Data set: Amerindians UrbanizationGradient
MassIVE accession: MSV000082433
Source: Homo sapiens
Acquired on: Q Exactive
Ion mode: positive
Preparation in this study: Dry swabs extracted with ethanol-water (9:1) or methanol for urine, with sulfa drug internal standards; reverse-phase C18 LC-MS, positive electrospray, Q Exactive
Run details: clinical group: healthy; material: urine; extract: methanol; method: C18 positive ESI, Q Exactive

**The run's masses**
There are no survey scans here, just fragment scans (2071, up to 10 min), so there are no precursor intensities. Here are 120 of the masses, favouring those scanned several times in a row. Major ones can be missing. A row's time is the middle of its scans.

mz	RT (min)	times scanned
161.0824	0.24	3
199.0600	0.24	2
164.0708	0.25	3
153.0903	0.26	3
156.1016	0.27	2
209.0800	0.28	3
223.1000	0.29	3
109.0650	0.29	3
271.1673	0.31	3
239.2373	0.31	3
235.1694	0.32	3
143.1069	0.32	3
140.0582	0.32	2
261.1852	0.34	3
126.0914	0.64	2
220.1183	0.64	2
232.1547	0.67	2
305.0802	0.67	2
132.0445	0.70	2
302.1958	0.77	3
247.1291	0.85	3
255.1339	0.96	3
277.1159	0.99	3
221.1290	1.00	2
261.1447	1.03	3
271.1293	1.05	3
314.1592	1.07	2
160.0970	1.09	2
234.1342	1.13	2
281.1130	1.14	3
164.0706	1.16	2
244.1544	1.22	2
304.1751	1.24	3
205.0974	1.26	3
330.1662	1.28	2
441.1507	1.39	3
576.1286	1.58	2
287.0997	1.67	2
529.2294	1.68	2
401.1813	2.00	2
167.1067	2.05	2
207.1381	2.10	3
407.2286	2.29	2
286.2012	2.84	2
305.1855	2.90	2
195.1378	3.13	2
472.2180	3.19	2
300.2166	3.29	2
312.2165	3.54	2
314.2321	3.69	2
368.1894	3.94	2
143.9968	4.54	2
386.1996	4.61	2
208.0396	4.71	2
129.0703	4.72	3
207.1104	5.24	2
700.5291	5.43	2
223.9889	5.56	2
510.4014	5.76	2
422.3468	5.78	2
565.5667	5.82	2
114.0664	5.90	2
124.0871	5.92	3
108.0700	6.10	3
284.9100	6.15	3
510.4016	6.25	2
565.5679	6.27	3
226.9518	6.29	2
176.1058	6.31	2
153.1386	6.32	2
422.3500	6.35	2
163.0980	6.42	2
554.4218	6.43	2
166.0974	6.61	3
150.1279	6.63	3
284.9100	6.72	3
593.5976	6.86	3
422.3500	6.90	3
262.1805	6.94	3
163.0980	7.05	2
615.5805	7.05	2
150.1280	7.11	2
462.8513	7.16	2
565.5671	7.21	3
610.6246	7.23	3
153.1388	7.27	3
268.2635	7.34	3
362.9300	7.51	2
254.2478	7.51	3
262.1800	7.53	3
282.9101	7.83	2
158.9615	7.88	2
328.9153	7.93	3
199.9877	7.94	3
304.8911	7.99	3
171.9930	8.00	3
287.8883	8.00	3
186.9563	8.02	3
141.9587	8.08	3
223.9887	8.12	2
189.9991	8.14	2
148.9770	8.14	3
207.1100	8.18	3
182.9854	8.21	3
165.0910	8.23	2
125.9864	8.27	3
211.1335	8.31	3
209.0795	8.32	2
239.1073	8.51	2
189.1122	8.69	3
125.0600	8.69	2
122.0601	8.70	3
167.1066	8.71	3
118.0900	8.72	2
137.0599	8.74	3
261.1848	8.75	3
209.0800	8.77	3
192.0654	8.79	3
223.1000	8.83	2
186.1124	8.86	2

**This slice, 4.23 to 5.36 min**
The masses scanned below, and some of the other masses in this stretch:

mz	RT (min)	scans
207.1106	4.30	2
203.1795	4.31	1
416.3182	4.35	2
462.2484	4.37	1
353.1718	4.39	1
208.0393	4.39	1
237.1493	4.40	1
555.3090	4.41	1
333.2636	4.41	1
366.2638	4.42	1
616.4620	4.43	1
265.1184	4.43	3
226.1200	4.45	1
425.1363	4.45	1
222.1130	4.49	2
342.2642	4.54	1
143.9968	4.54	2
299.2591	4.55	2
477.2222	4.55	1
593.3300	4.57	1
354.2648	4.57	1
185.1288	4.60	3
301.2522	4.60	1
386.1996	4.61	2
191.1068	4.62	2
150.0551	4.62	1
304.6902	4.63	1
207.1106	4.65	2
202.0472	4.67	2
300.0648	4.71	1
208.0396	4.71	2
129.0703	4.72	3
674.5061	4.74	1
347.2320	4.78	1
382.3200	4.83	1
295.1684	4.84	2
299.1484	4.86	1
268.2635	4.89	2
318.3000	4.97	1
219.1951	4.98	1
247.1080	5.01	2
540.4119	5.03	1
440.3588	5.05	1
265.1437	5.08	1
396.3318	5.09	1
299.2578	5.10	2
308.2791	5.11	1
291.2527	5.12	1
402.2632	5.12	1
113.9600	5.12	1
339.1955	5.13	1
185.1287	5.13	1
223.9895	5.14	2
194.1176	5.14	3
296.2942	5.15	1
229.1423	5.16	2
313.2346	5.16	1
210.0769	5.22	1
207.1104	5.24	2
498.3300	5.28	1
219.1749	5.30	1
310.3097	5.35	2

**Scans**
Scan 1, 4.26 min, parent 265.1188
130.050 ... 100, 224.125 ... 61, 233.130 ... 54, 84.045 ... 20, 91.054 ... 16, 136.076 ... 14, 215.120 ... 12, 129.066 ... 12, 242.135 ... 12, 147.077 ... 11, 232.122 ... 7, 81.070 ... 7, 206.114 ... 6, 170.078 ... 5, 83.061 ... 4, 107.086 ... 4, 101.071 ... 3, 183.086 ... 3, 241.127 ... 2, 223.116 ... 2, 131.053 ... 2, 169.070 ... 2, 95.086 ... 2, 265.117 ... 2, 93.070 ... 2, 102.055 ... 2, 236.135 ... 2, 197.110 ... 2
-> [M+H]+ of C13H16N2O4; best candidate, uncertain: Phenylacetylglutamine, NC(=O)CCC(NC(=O)Cc1ccccc1)C(=O)O. (p = 0.56). Likely class: Carboxylic acids and derivatives.
Peak formulas, by exact mass:
81.070 C6H9+
84.045 C4H6NO+
91.054 C7H7+
129.066 C5H9N2O2+
130.050 C5H8NO3+
136.076 C8H10NO+
147.077 C5H11N2O3+
265.117 C13H17N2O4+ (precursor)
Candidates for C13H16N2O4 [M+H]+, with the chance of each:
Phenylacetylglutamine, NC(=O)CCC(NC(=O)Cc1ccccc1)C(=O)O 56%
other 44%

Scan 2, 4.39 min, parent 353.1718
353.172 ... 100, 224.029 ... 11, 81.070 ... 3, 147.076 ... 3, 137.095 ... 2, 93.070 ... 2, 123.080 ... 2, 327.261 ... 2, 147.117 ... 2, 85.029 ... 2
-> Ion formula probably C20H26NaO4+. A better scan would help confirm this.

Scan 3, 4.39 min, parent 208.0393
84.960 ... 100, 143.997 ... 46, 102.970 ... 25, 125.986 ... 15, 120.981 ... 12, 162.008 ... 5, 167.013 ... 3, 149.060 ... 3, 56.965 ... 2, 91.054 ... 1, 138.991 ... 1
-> Reads as calcium adduct ion (CaC7H10N3O2+). (p = 0.80)

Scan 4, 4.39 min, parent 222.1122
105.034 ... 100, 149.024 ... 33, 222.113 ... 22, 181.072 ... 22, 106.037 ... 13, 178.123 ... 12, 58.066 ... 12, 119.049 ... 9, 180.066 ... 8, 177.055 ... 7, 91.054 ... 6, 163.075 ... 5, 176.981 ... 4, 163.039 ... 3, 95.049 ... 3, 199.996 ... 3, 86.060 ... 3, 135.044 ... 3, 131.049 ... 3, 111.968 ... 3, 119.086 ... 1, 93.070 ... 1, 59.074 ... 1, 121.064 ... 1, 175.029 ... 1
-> Ion formula C12H16NO3+; adduct and structure open. A better scan would help confirm this. (p = 0.97).
Peak formulas, by exact mass:
58.066 C3H8N+
91.054 C7H7+
105.034 C7H5O+
119.049 C8H7O+
149.024 C8H5O3+
163.075 C10H11O2+
177.055 C10H9O3+
178.123 C11H16NO+
180.066 C9H10NO3+
222.113 C12H16NO3+ (precursor)

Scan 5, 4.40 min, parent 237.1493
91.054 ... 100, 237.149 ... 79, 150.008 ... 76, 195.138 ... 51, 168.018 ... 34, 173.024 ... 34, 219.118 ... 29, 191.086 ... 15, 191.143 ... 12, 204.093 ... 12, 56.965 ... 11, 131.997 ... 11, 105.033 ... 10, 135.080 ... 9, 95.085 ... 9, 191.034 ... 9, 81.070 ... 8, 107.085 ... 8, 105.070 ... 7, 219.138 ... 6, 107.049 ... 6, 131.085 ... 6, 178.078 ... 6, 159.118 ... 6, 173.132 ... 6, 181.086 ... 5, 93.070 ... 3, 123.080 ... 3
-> Ion formula C14H21O3+; adduct and structure open.

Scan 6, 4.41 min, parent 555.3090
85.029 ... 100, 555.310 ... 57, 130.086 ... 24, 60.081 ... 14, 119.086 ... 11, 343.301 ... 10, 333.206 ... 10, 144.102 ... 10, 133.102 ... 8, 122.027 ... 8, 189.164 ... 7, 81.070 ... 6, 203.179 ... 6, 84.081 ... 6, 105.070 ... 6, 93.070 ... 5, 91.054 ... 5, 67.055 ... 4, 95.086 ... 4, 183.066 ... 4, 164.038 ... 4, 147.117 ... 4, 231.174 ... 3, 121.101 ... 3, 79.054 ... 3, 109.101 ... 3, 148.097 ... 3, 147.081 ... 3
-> Small ions: 144.102 C7H14NO2+, 133.102 C10H13+, 130.086 C6H12NO2+, 119.086 C9H11+, 105.070 C8H9+, 93.070 C7H9+, 91.054 C7H7+, 85.029 C4H5O2+, 84.081 C5H10N+, 81.070 C6H9+, 60.081 C3H10N+. Ranked ion formulas (unconfirmed): C28H47N2O7S+, score 0.14. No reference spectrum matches.

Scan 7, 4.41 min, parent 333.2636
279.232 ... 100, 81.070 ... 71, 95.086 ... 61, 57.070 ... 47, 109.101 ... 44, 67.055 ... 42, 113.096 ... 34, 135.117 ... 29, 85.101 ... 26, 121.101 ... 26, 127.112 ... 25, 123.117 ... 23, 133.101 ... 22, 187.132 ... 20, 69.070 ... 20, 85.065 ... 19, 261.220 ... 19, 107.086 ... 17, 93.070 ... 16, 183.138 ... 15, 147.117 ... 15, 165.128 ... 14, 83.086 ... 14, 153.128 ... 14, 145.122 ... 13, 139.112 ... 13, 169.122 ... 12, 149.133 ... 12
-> Ion C18H37O5+, likely [M+H]+ of C18H36O5; structure open. (p = 0.98). Likely class: Fatty Acyls.
Peak formulas, by exact mass:
57.070 C4H9+
67.055 C5H7+
69.070 C5H9+
81.070 C6H9+
83.086 C6H11+
85.065 C5H9O+
85.101 C6H13+
93.070 C7H9+
95.086 C7H11+
107.086 C8H11+
109.101 C8H13+
113.096 C7H13O+
121.101 C9H13+
123.117 C9H15+
127.112 C8H15O+
133.101 C10H13+
135.117 C10H15+
139.112 C9H15O+
145.122 C8H17O2+
147.117 C11H15+
149.133 C11H17+
153.128 C10H17O+
165.128 C11H17O+
169.122 C10H17O2+
183.138 C11H19O2+
187.132 C10H19O3+
279.232 C18H31O2+
Candidates for C18H36O5 [M+H]+, with the chance of each:
9,11,12-trihydroxyoctadecanoic acid, CCCCCCC(O)C(O)CC(O)CCCCCCCC(=O)O 9%
10,11,12-trihydroxyoctadecanoic acid, CCCCCCC(O)C(O)C(O)CCCCCCCCC(=O)O 6%
9,10,12-trihydroxyoctadecanoic acid, CCCCCCC(O)CC(O)C(O)CCCCCCCC(=O)O 5%
other 80%

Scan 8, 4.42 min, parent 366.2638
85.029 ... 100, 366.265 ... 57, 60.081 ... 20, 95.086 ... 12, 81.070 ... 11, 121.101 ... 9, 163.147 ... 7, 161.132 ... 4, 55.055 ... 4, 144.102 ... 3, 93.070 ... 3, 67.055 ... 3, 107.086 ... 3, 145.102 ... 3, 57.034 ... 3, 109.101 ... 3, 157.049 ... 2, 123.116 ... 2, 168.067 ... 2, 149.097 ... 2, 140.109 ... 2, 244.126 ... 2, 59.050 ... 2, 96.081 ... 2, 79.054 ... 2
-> A weak lead: CAR 14:3, C21H35NO4, [M+H]+. (p = 0.68).
Peak formulas, by exact mass:
60.081 C3H10N+
81.070 C6H9+
85.029 C4H5O2+
95.086 C7H11+
121.101 C9H13+
366.265 C21H36NO4+ (precursor)

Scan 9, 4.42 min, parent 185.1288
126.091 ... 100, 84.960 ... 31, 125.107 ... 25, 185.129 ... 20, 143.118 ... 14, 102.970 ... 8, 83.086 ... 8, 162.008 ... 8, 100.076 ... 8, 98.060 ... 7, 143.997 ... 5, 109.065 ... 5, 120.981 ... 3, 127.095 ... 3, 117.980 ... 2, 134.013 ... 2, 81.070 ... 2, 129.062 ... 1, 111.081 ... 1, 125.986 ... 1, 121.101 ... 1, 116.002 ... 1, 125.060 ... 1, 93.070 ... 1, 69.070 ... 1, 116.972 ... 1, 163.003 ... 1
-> Ion C9H17N2O2+, likely [M+H]+ of C9H16N2O2; structure open. (p = 0.87).
Peak formulas, by exact mass:
83.086 C6H11+
98.060 C5H8NO+
100.076 C5H10NO+
109.065 C7H9O+
125.107 C7H13N2+
126.091 C7H12NO+
143.118 C7H15N2O+
185.129 C9H17N2O2+ (precursor)
Candidates for C9H16N2O2 [M+H]+, with the chance of each:
N-[3-(2-oxopyrrolidin-1-yl)propyl]acetamide, CC(=O)NCCCN1CCCC1=O 51%
other 49%

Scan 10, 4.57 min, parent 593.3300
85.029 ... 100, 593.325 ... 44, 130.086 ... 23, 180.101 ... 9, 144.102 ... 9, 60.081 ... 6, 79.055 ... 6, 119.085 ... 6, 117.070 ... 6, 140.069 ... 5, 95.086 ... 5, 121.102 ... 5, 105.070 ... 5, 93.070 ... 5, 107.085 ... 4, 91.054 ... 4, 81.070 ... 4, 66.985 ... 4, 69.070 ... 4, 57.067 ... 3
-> Ion formula probably C33H45N4O6+. A better scan would help confirm this. (p = 0.64).
Peak formulas, by exact mass:
60.081 C3H10N+
79.055 C6H7+
81.070 C6H9+
85.029 C4H5O2+
91.054 C7H7+
93.070 C7H9+
95.086 C7H11+
105.070 C8H9+
107.085 C8H11+
117.070 C9H9+
119.085 C9H11+
121.102 C9H13+
130.086 C6H12NO2+
144.102 C7H14NO2+
Candidates for C33H44N4O6 [M+H]+, with the chance of each:
Urobilinogen, CCC1=C(C)C(Cc2[nH]c(Cc3[nH]c(CC4NC(=O)C(C)=C4CC)c(C)c3CCC(=O)O)c(CCC(=O)O)c2C)NC1=O 37%
CCC1=C(C)C(Cc2[nH]c(Cc3[nH]c(CC4NC(=O)C(CC)=C4C)c(C)c3CCC(=O)O)c(CCC(=O)O)c2C)NC1=O 3%
other 60%

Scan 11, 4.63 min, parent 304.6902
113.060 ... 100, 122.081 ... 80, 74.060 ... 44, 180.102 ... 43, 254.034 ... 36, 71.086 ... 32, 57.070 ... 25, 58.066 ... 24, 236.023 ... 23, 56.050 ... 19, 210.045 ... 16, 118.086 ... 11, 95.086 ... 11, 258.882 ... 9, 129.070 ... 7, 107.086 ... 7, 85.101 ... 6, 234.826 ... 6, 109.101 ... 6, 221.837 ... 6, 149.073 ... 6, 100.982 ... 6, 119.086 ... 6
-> Small ions: 95.086 C7H11+, 85.101 C6H13+, 74.060 C3H8NO+, 71.086 C5H11+, 58.066 C3H8N+, 57.070 C4H9+, 56.050 C3H6N+. Formula: undetermined. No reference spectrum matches.

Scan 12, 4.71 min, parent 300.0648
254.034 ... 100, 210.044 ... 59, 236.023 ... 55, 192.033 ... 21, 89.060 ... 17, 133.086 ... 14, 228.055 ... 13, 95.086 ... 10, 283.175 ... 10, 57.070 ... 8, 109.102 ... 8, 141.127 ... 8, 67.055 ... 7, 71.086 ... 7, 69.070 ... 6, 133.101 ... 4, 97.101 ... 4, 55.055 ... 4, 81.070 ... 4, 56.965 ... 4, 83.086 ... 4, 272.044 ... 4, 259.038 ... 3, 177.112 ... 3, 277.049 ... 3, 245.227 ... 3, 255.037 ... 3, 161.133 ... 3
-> Small ions: 109.102 C8H13+, 95.086 C7H11+, 89.060 C4H9O2+, 71.086 C5H11+, 69.070 C5H9+, 67.055 C5H7+, 57.070 C4H9+. Ranked ion formulas (unconfirmed): C12H15NO6P+, score 0.08. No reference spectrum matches.

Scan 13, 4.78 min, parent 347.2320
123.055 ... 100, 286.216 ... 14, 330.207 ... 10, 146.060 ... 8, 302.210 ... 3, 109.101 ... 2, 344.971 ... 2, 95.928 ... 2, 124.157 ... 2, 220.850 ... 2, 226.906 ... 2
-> Ranked ion formulas (unconfirmed): C20H31N2O3+, score 0.87; C18H32N2NaO3+, score 0.12. The first would be C20H30N2O3 as [M+H]+. Assuming C20H31N2O3+: assigned ions: 330.207 C20H28NO3+, 286.216 C19H28NO+, 146.060 C9H8NO+, 123.055 C6H7N2O+. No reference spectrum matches.

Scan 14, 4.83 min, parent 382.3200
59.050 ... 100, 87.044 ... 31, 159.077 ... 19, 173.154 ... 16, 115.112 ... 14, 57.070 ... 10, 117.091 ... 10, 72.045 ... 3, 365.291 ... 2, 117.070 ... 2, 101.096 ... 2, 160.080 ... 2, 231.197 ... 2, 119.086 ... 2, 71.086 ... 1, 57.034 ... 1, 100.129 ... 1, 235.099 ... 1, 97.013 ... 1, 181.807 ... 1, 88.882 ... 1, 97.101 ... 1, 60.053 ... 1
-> Small ions: 159.077 C6H11N2O3+, 117.091 C6H13O2+, 115.112 C7H15O+, 87.044 C4H7O2+, 59.050 C3H7O+, 57.070 C4H9+. Formula: undetermined. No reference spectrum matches.

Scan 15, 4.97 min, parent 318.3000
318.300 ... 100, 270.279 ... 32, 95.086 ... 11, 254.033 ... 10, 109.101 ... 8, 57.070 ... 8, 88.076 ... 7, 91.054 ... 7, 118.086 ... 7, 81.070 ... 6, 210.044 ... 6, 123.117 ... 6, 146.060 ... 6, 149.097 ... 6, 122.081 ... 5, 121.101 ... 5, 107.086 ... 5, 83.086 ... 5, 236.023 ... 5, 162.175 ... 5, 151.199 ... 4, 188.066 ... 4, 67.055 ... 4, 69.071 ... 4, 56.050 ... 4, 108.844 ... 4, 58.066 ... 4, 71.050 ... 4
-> Ion formula probably C18H40NO3+. (p = 0.72).
Peak formulas, by exact mass:
56.050 C3H6N+
57.070 C4H9+
58.066 C3H8N+
67.055 C5H7+
69.071 C5H9+
71.050 C4H7O+
81.070 C6H9+
83.086 C6H11+
88.076 C4H10NO+
91.054 C7H7+
95.086 C7H11+
107.086 C8H11+
109.101 C8H13+
118.086 C5H12NO2+
121.101 C9H13+
122.081 C4H12NO3+
123.117 C9H15+
270.279 C17H36NO+
318.300 C18H40NO3+ (precursor)

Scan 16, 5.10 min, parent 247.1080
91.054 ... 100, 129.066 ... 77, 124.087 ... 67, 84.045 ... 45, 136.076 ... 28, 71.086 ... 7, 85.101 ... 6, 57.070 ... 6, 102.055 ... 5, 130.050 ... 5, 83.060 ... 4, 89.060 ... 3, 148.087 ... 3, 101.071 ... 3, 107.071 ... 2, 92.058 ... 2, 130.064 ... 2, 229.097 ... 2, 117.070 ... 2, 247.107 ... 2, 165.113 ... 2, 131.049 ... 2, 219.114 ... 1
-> Likely Antineoplaston A10, O=C1CCC(NC(=O)Cc2ccccc2)C(=O)N1 (C13H14N2O3, [M+H]+). (p = 0.78). Likely class: Carboxylic acids and derivatives.
Peak formulas, by exact mass:
57.070 C4H9+
71.086 C5H11+
83.060 C4H7N2+
84.045 C4H6NO+
91.054 C7H7+ benzyl/tropylium
102.055 C4H8NO2+
129.066 C5H9N2O2+
130.050 C5H8NO3+
136.076 C8H10NO+
247.107 C13H15N2O3+ (precursor)
Candidates, with the chance of each:
Antineoplaston A10, O=C1CCC(NC(=O)Cc2ccccc2)C(=O)N1 as [M+H]+ 78%
Phenylacetylglutamine, NC(=O)CCC(NC(=O)Cc1ccccc1)C(=O)O as [M+H-H2O]+ 14%
other 8%

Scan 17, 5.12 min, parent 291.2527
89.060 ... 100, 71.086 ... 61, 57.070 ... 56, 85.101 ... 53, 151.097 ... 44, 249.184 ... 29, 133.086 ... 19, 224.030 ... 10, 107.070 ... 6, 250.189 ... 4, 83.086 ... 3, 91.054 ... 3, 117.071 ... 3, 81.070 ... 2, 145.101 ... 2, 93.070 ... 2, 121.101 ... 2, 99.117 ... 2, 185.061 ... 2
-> [M+H]+ of C16H34O4; probably 2-[2-(2-decoxyethoxy)ethoxy]ethanol, CCCCCCCCCCOCCOCCOCCO or a near isomer. (p = 0.71). Likely class: Organooxygen compounds.
Peak formulas, by exact mass:
57.070 C4H9+
71.086 C5H11+
85.101 C6H13+
107.070 C4H11O3+
151.097 C6H15O4+

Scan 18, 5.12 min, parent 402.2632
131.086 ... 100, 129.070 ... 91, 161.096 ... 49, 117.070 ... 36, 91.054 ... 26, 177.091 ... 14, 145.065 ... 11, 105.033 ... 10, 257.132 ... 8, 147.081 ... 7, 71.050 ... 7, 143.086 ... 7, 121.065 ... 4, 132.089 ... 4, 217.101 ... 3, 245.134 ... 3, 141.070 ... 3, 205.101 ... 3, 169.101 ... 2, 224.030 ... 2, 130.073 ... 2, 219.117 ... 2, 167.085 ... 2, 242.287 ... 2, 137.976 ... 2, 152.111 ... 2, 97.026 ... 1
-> Ion formula C24H36NO4+; adduct and structure open. A better scan would help confirm this. (p = 0.90).
Peak formulas, by exact mass:
71.050 C4H7O+
91.054 C7H7+
105.033 C7H5O+
117.070 C9H9+
129.070 C10H9+
131.086 C10H11+
143.086 C11H11+
145.065 C10H9O+
147.081 C10H11O+
161.096 C11H13O+
177.091 C11H13O2+

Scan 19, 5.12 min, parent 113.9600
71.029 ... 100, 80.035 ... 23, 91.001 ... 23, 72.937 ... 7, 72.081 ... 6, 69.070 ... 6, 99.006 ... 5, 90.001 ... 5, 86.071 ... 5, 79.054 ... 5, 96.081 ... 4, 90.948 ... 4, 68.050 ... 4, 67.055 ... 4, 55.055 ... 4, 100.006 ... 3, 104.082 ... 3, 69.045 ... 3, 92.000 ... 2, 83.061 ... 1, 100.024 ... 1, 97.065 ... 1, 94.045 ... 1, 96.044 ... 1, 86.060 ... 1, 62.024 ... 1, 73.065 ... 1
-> Formula: undetermined. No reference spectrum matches.

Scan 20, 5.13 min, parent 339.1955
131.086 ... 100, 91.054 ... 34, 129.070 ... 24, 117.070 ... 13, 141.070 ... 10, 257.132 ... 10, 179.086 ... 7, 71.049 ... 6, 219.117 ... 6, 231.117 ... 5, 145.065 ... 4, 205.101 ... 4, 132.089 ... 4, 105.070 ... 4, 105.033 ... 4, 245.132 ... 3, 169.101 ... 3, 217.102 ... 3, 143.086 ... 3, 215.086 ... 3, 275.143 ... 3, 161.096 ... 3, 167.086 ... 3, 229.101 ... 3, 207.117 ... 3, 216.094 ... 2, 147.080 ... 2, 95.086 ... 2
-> Ion C22H27O3+, likely [M+H]+ of C22H26O3; structure open. (p = 0.76).
Peak formulas, by exact mass:
71.049 C4H7O+
91.054 C7H7+
117.070 C9H9+
129.070 C10H9+
131.086 C10H11+
141.070 C11H9+
145.065 C10H9O+
179.086 C14H11+
205.101 C16H13+
219.117 C17H15+
257.132 C20H17+

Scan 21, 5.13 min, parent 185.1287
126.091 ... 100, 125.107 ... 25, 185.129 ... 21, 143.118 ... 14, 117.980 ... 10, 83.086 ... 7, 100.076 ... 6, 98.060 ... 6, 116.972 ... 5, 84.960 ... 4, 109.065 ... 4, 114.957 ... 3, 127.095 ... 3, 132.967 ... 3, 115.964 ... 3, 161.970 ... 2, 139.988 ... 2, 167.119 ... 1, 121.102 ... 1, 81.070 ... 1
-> [M+H]+ of C9H16N2O2; best candidate, uncertain: N-[3-(2-oxopyrrolidin-1-yl)propyl]acetamide, CC(=O)NCCCN1CCCC1=O. (p = 0.66).
Peak formulas, by exact mass:
83.086 C6H11+
98.060 C5H8NO+
100.076 C5H10NO+
125.107 C7H13N2+
126.091 C7H12NO+
143.118 C7H15N2O+
185.129 C9H17N2O2+ (precursor)
Candidates for C9H16N2O2 [M+H]+, with the chance of each:
N-[3-(2-oxopyrrolidin-1-yl)propyl]acetamide, CC(=O)NCCCN1CCCC1=O 66%
other 34%

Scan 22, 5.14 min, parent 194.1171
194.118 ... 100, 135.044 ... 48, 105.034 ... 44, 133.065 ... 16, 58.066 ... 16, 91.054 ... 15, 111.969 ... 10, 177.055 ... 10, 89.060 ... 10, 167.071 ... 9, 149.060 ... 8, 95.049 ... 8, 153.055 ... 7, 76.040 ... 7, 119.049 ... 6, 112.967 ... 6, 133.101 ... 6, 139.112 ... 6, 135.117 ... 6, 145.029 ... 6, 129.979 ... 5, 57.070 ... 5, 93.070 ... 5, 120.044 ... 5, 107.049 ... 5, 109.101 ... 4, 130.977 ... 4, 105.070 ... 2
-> Ion formula probably C11H16NO2+. (p = 0.57).
Peak formulas, by exact mass:
57.070 C4H9+
58.066 C3H8N+
76.040 C2H6NO2+
91.054 C7H7+
93.070 C7H9+
95.049 C6H7O+
105.034 C7H5O+
105.070 C8H9+
107.049 C7H7O+
109.101 C8H13+
119.049 C8H7O+
120.044 C7H6NO+
133.065 C9H9O+
133.101 C10H13+
135.044 C8H7O2+
135.117 C10H15+
139.112 C9H15O+
149.060 C9H9O2+
194.118 C11H16NO2+ (precursor)

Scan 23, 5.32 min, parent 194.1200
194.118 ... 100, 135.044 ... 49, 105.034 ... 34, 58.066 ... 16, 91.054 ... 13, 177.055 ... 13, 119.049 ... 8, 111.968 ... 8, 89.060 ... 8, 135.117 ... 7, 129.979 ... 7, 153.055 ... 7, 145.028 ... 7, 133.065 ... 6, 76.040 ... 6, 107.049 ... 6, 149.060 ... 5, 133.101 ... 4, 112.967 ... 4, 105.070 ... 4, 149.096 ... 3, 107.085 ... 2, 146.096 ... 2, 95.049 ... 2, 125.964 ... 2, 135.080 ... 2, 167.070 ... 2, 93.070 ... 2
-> Ion C11H16NO2+, likely [M+H]+ of C11H15NO2; structure open. (p = 0.81).
Peak formulas, by exact mass:
58.066 C3H8N+
76.040 C2H6NO2+
91.054 C7H7+
95.049 C6H7O+
105.034 C7H5O+
105.070 C8H9+
107.049 C7H7O+
107.085 C8H11+
119.049 C8H7O+
133.065 C9H9O+
133.101 C10H13+
135.044 C8H7O2+
135.080 C9H11O+
135.117 C10H15+
146.096 C10H12N+
149.060 C9H9O2+
149.096 C10H13O+
194.118 C11H16NO2+ (precursor)

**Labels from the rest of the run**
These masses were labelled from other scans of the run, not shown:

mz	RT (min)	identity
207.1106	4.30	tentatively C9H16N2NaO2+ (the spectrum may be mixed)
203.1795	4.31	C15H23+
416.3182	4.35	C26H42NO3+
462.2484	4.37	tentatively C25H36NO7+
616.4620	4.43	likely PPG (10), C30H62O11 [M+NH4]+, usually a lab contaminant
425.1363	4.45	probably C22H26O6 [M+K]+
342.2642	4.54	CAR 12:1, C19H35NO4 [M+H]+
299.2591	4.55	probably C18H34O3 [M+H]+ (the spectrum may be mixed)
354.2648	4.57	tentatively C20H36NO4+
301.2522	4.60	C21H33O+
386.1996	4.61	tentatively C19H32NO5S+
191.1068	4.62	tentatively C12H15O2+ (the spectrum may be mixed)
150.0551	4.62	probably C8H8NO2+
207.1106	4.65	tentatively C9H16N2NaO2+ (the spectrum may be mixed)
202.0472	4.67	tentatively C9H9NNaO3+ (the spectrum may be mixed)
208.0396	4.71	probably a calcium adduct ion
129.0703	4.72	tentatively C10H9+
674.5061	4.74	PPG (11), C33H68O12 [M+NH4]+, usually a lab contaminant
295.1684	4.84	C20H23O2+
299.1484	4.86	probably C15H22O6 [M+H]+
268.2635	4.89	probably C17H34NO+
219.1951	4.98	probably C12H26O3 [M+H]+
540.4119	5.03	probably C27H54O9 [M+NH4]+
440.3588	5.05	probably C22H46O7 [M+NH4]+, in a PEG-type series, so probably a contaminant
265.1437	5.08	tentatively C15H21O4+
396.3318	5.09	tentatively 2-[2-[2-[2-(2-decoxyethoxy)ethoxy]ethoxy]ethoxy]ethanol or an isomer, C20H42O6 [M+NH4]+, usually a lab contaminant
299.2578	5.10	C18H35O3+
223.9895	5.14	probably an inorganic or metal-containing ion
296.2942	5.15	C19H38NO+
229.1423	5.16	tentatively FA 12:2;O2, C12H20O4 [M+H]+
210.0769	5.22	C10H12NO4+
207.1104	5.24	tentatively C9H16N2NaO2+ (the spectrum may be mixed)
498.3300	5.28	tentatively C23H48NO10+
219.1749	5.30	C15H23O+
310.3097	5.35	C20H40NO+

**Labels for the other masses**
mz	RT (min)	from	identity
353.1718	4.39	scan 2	tentatively C20H26NaO4+
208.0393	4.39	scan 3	probably a calcium adduct ion
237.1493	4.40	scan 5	probably C14H21O3+
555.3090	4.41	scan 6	unknown
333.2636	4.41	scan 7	probably C18H36O5 [M+H]+
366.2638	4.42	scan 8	tentatively CAR 14:3, C21H35NO4 [M+H]+
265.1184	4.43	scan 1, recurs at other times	tentatively Phenylacetylglutamine, C13H16N2O4 [M+H]+ (perhaps background, or a peak's tail)
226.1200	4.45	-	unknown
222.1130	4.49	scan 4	probably C12H16NO3+
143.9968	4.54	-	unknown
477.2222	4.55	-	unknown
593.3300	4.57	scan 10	tentatively C33H45N4O6+
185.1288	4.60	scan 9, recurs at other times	probably C9H16N2O2 [M+H]+ (perhaps background, or a peak's tail)
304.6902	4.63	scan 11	unknown
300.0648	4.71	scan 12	unknown
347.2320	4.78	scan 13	unknown
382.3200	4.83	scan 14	unknown
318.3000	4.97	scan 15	tentatively C18H40NO3+
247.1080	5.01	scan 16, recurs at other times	likely Antineoplaston A10, C13H14N2O3 [M+H]+ (perhaps background, or a peak's tail)
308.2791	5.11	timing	probably [M+NH4]+ of the molecule that gives 291.2527 (likely 2-[2-(2-decoxyethoxy)ethoxy]ethanol or an isomer), usually a lab contaminant
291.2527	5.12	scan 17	likely 2-[2-(2-decoxyethoxy)ethoxy]ethanol or an isomer, C16H34O4 [M+H]+, usually a lab contaminant
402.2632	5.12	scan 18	probably C24H36NO4+
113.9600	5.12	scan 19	unknown
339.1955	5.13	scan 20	probably C22H26O3 [M+H]+
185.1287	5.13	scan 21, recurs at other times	tentatively N-[3-(2-oxopyrrolidin-1-yl)propyl]acetamide, C9H16N2O2 [M+H]+ (perhaps background, or a peak's tail)
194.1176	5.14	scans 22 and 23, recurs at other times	probably C11H15NO2 [M+H]+ (perhaps background, or a peak's tail)
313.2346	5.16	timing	probably [M+Na]+ of the molecule that gives 291.2527 (likely 2-[2-(2-decoxyethoxy)ethoxy]ethanol or an isomer), usually a lab contaminant

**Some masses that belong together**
- At 5.12 min, 3 masses probably come from one molecule, likely 2-[2-(2-decoxyethoxy)ethoxy]ethanol or an isomer (C16H34O4), usually a lab contaminant: 291.2527 [M+H]+, 313.2346 [M+Na]+ and 308.2791 [M+NH4]+.